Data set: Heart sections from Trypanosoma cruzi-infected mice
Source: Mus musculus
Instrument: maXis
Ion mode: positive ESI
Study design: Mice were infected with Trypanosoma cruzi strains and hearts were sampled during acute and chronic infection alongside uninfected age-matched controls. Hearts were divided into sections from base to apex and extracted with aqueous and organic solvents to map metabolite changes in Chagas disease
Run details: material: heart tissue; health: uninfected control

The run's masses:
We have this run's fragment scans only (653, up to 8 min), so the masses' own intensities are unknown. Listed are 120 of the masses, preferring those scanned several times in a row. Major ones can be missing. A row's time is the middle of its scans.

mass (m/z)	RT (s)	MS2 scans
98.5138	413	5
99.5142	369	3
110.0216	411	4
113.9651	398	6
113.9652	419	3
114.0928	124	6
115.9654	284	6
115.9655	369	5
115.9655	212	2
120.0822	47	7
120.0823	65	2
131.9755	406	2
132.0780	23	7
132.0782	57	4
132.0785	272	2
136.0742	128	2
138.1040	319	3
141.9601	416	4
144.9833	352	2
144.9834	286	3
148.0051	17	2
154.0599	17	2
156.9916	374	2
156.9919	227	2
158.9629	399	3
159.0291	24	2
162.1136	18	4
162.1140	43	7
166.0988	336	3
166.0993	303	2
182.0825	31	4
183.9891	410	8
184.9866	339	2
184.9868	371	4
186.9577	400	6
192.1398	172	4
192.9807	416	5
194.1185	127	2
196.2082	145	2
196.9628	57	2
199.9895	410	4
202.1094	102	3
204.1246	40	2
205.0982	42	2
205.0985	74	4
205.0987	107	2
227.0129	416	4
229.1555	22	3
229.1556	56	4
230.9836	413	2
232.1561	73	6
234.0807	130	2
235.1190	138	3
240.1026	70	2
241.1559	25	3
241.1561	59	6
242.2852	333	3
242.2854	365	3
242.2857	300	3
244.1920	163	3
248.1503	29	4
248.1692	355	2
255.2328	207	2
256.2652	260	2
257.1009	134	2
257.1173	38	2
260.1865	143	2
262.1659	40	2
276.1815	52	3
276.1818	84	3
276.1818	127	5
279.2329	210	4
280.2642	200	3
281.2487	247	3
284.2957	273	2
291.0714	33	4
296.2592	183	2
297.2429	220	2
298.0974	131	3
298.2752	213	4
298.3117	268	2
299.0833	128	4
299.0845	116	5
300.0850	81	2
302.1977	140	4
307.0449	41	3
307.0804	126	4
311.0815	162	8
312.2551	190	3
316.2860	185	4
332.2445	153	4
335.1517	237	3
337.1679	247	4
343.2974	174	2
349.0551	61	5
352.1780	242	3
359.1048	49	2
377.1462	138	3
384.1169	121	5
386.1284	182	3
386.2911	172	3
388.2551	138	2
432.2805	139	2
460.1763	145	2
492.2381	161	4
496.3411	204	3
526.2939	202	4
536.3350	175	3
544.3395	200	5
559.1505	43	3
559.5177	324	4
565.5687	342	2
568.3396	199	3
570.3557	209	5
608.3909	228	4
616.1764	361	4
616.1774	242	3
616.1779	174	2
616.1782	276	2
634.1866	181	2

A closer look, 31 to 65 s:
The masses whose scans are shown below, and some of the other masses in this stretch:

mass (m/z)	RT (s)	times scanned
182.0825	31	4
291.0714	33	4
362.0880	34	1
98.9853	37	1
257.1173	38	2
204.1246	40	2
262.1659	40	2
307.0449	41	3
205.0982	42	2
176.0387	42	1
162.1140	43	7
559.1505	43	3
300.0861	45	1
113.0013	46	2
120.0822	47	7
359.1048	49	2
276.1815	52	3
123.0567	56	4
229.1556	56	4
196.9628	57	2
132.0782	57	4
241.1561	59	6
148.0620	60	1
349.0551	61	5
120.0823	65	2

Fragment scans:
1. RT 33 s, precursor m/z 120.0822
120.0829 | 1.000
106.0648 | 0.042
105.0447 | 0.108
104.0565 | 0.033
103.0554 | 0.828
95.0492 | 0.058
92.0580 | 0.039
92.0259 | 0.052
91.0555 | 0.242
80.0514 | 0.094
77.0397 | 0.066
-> Composition C8H10N+; not identified further.
Peaks:
120.0829 = precursor
106.0648 = C7H8N+ (loss of CH2)
103.0554 = C8H7+ (loss of NH3)
91.0555 = C7H7+ (loss of CH3N)
80.0514 = C5H6N+ (loss of C3H4)
77.0397 = C6H5+ (loss of C2H5N)

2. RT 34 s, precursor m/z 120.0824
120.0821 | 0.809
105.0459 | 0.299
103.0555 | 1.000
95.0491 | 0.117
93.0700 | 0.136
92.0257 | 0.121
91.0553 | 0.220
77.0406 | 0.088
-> Composition C8H10N+; not identified further.
Peaks:
120.0821 = precursor
103.0555 = C8H7+ (loss of NH3)
93.0700 = C7H9+ (loss of HCN)
91.0553 = C7H7+ (loss of CH3N)
77.0406 = C6H5+ (loss of C2H5N)

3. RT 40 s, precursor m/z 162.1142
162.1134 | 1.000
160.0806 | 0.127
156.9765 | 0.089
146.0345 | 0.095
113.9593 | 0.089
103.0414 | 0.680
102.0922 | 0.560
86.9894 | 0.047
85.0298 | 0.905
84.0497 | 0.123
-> Composition C7H16NO3+; not identified further.
Peaks:
162.1134 = precursor
103.0414 = C4H7O3+ (loss of C3H9N)
102.0922 = C5H12NO+ (loss of C2H4O2)
85.0298 = C4H5O2+

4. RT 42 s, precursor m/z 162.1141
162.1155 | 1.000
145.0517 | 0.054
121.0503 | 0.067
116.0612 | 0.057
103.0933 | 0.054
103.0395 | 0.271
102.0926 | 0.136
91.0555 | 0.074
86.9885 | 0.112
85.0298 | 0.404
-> Composition C7H16NO3+; not identified further. Class: Organonitrogen compounds.
Peaks:
162.1155 = precursor
103.0395 = C4H7O3+ (loss of C3H9N)
102.0926 = C5H12NO+ (loss of C2H4O2)
91.0555 = C7H7+
85.0298 = C4H5O2+

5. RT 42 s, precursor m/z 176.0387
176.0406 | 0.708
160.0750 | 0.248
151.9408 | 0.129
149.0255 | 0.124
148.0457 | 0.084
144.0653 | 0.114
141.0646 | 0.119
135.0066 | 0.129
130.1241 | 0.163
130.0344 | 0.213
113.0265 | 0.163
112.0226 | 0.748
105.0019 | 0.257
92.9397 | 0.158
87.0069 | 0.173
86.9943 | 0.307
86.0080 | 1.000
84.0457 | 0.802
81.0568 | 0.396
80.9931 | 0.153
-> Tentative formulas, best first: C6H10NO3S+, score 0.81. The first would be C6H9NO3S as [M+H]+. Assuming C6H10NO3S+: assigned product ions: 148.0457 C5H10NO2S+, 144.0653 C6H10NO3+, 130.0344 C5H8NOS+, 112.0226 C5H6NS+, 105.0019 C3H5O2S+, 87.0069 C3H3O3+, 86.0080 C3H4NS+, 84.0457 C4H6NO+. Losses from the precursor: CH2O2 to 130.0344, CH2O2 + H2O to 112.0226.

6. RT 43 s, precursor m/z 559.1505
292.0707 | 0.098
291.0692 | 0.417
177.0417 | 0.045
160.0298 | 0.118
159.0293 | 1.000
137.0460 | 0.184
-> Composition C20H24N8NaO10+; not identified further. Class: Purine nucleosides.

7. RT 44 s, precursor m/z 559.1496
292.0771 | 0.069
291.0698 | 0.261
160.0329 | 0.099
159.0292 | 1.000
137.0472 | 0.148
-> Composition C20H24N8NaO10+; not identified further.

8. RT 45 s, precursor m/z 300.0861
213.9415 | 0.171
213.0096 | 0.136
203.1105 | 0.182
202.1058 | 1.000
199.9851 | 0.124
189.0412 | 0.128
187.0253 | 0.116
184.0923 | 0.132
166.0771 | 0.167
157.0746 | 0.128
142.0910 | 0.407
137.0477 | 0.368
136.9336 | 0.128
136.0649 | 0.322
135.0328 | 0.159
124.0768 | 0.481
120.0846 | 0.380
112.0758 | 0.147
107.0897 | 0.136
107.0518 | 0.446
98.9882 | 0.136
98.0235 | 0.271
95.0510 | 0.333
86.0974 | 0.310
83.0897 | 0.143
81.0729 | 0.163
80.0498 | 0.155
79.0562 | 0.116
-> Likely formula C9H18NO8P ([M+H]+, ion C9H19NO8P+).
Peaks:
124.0768 = C7H10NO+
112.0758 = C6H10NO+ (loss of C3H9O7P)
107.0518 = C7H7O+
98.0235 = C4H4NO2+
95.0510 = C6H7O+
86.0974 = C5H12N+
80.0498 = C5H6N+
79.0562 = C6H7+
Chance of each structure for C9H18NO8P [M+H]+:
Phosphopantothenic acid, CC(C)(COP(=O)(O)O)C(O)C(=O)NCCC(=O)O: 0.47
none of these: 0.53

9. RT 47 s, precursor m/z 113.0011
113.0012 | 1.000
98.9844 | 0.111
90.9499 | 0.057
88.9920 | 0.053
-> Likely formula CH5O4P ([M+H]+, ion CH6O4P+). This scan alone may not settle the call.
Peaks:
113.0012 = precursor
98.9844 = H4O4P+ (loss of CH2)
Chance of each structure for CH5O4P [M+H]+:
Methyl dihydrogen phosphate, COP(=O)(O)O: 0.38
(Hydroxymethyl)phosphonic acid, O=P(O)(O)CO: 0.13
none of these: 0.49

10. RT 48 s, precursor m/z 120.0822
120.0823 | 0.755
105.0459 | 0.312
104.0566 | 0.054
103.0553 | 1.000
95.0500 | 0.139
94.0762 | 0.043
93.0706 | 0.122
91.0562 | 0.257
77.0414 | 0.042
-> Composition C8H10N+; not identified further. This scan alone may not settle the call.
Peaks:
120.0823 = precursor
103.0553 = C8H7+ (loss of NH3)
93.0706 = C7H9+ (loss of HCN)
91.0562 = C7H7+ (loss of CH3N)

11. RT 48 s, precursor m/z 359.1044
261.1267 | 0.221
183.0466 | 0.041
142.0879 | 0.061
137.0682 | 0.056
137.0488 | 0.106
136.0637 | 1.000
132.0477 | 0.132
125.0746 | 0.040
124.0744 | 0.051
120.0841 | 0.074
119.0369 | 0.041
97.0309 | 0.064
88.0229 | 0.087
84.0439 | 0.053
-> Likely formula C11H23N2O7PS ([M+H]+, ion C11H24N2O7PS+). This scan alone may not settle the call.
Peaks:
261.1267 = C11H21N2O3S+ (loss of H3PO4)
142.0879 = C7H12NO2+
132.0477 = C5H10NOS+
120.0841 = C5H14NS+
97.0309 = C5H5O2+
88.0229 = C3H6NS+
84.0439 = C4H6NO+
Chance of each structure for C11H23N2O7PS [M+H]+:
Phosphopantetheine, CC(C)(COP(=O)(O)O)C(O)C(=O)NCCC(=O)NCCS: 0.37
CC(C)(CO)C(OP(=O)(O)O)C(=O)NCCC(=O)NCCS: 0.08
4'-Phosphopantetheine, CC(C)(COO[PH](=O)O)C(O)C(=O)NCCC(=O)NCCS: 0.04
none of these: 0.51

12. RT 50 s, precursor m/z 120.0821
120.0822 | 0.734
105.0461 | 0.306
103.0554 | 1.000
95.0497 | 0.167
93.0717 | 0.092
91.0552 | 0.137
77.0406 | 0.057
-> Composition C8H10N+; not identified further.
Peaks:
120.0822 = precursor
103.0554 = C8H7+ (loss of NH3)
93.0717 = C7H9+ (loss of HCN)
91.0552 = C7H7+ (loss of CH3N)
77.0406 = C6H5+ (loss of C2H5N)

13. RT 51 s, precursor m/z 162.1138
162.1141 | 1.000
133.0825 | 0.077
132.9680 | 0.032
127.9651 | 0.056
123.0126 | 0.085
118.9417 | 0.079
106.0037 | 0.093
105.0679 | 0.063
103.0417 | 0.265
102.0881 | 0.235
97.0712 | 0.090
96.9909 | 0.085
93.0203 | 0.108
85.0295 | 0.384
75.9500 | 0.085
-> Composition C7H16NO3+; not identified further.

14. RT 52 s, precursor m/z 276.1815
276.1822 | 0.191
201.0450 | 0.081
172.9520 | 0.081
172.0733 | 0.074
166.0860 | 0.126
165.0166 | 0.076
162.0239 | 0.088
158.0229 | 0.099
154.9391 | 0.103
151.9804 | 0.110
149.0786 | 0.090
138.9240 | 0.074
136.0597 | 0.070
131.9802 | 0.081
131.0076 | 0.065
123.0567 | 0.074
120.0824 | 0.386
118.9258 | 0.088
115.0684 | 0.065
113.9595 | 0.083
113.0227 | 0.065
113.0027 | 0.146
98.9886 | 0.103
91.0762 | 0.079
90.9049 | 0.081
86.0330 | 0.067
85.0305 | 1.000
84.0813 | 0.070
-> Likely formula C13H25NO5 ([M+H]+, ion C13H26NO5+). This scan alone may not settle the call.
Peaks:
276.1822 = precursor
120.0824 = C8H10N+
91.0762 = C4H11O2+ (loss of C9H15NO3)
85.0305 = C4H5O2+ (loss of C9H21NO3)
84.0813 = C5H10N+ (loss of C8H16O5)

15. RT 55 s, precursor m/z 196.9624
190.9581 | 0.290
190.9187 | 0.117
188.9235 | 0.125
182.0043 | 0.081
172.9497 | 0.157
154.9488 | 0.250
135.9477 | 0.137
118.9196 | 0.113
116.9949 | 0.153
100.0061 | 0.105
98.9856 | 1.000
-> Reads as inorganic or metal-containing ion.

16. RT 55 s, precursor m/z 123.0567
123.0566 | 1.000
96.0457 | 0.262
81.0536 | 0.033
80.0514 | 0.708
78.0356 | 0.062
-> Nicotinamide, NC(=O)c1cccnc1; C6H6N2O, [M+H]+. No standard was run. Class: Pyridines and derivatives.
Peaks:
123.0566 = precursor
96.0457 = C5H6NO+ (loss of HCN)
80.0514 = C5H6N+ (loss of HNCO)
78.0356 = C5H4N+ (loss of CH3NO)
Chance of each structure for C6H6N2O [M+H]+:
Nicotinamide, NC(=O)c1cccnc1: 0.91
none of these: 0.09

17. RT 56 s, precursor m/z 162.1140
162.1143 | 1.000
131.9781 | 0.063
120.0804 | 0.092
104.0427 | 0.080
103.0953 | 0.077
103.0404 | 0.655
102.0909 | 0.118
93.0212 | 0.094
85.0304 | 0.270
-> Composition C7H16NO3+; not identified further. Class: Organonitrogen compounds.
Peaks:
162.1143 = precursor
103.0404 = C4H7O3+ (loss of C3H9N)
102.0909 = C5H12NO+ (loss of C2H4O2)
85.0304 = C4H5O2+

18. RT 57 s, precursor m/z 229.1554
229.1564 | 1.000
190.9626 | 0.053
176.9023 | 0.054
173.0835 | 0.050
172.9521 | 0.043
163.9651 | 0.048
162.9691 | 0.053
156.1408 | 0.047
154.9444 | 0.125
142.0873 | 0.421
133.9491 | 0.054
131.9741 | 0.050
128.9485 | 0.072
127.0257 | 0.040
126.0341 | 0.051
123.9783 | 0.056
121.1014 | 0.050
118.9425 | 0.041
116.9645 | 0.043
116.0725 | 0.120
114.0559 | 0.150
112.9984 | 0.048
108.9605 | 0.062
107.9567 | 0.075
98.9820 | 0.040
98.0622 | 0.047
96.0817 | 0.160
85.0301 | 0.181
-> Likely formula C11H20N2O3 ([M+H]+, ion C11H21N2O3+). This scan alone may not settle the call.
Peaks:
229.1564 = precursor
156.1408 = C9H18NO+ (loss of C2H3NO2)
142.0873 = C7H12NO2+ (loss of C4H9NO)
121.1014 = C9H13+ (loss of C2H8N2O3)
116.0725 = C5H10NO2+ (loss of C6H11NO)
114.0559 = C5H8NO2+ (loss of C6H13NO)
98.0622 = C5H8NO+ (loss of C6H13NO2)
96.0817 = C6H10N+ (loss of C5H11NO3)
85.0301 = C4H5O2+ (loss of C7H16N2O)

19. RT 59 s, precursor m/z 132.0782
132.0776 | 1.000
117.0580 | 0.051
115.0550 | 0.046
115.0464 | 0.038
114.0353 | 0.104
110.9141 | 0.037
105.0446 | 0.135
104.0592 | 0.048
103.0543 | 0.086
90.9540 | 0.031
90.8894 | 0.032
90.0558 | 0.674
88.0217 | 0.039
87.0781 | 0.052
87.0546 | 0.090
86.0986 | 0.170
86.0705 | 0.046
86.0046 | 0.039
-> Likely Creatine, CN(CC(=O)O)C(=N)N (C4H9N3O2, [M+H]+). Class: Carboxylic acids and derivatives.
Peaks:
132.0776 = precursor
90.0558 = C3H8NO2+ (loss of CH2N2)
87.0546 = C3H7N2O+ (loss of CH3NO)
86.0705 = C3H8N3+ (loss of CH2O2)
Chance of each structure for C4H9N3O2 [M+H]+:
Creatine, CN(CC(=O)O)C(=N)N: 0.82
2-carbamimidamidopropanoic acid, CC(NC(=N)N)C(=O)O: 0.03
none of these: 0.15

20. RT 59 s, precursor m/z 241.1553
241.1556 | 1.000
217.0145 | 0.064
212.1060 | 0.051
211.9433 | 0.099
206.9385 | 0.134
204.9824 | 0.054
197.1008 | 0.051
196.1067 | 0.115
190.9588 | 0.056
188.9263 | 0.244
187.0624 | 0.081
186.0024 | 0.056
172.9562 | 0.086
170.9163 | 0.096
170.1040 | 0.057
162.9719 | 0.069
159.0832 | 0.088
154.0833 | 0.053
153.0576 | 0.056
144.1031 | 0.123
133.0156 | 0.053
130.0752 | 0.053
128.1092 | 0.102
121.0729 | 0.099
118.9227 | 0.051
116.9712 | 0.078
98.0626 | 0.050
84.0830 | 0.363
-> Ion formula probably C12H21N2O3+. This scan alone may not settle the call.

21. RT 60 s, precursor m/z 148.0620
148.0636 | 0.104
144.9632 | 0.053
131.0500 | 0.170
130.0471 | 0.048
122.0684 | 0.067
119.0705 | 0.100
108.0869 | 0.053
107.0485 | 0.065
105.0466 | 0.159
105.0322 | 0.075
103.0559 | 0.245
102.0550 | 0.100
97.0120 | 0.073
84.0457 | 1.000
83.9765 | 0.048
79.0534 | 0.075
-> Likely glutamic acid, NC(CCC(=O)O)C(=O)O (C5H9NO4, [M+H]+). Class: Carboxylic acids and derivatives. This scan alone may not settle the call.
Peaks:
148.0636 = precursor
102.0550 = C4H8NO2+ (loss of CH2O2)
84.0457 = C4H6NO+ (loss of CH2O2 + H2O)
Chance of each structure for C5H9NO4 [M+H]+:
glutamic acid, NC(CCC(=O)O)C(=O)O: 0.80
none of these: 0.20

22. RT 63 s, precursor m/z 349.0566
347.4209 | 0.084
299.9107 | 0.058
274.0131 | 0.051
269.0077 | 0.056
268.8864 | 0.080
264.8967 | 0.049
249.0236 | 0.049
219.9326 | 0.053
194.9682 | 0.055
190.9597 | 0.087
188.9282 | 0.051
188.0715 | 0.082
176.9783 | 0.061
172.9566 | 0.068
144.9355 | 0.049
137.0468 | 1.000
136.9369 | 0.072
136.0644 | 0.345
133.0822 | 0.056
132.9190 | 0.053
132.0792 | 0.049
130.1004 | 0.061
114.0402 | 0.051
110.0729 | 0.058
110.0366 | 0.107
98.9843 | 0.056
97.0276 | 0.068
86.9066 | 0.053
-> Likely formula C10H13N4O8P ([M+H]+, ion C10H14N4O8P+).
Peaks:
274.0131 = C9H9NO7P+ (loss of CH5N3O)
98.9843 = H4O4P+

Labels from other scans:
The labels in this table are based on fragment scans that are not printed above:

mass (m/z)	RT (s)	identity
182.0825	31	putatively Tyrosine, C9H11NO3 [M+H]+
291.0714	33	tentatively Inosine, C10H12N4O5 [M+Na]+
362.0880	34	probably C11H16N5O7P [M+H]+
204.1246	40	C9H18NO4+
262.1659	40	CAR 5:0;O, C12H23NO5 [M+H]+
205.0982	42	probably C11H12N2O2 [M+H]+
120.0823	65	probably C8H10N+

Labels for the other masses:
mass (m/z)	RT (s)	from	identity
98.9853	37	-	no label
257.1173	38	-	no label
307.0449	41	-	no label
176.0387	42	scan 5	no label
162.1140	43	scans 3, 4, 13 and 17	C7H16NO3+
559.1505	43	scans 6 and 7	C20H24N8NaO10+
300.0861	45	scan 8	probably C9H18NO8P [M+H]+
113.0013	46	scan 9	probably CH5O4P [M+H]+
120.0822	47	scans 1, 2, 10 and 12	C8H10N+
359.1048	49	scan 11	probably C11H23N2O7PS [M+H]+
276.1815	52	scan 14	probably C13H25NO5 [M+H]+
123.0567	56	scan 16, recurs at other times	Nicotinamide, C6H6N2O [M+H]+ (perhaps background, or a peak's tail)
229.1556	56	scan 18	probably C11H20N2O3 [M+H]+
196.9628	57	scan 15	probably an inorganic or metal-containing ion
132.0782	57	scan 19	likely Creatine, C4H9N3O2 [M+H]+
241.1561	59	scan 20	tentatively C12H21N2O3+
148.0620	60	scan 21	likely glutamic acid, C5H9NO4 [M+H]+
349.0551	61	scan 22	probably C10H13N4O8P [M+H]+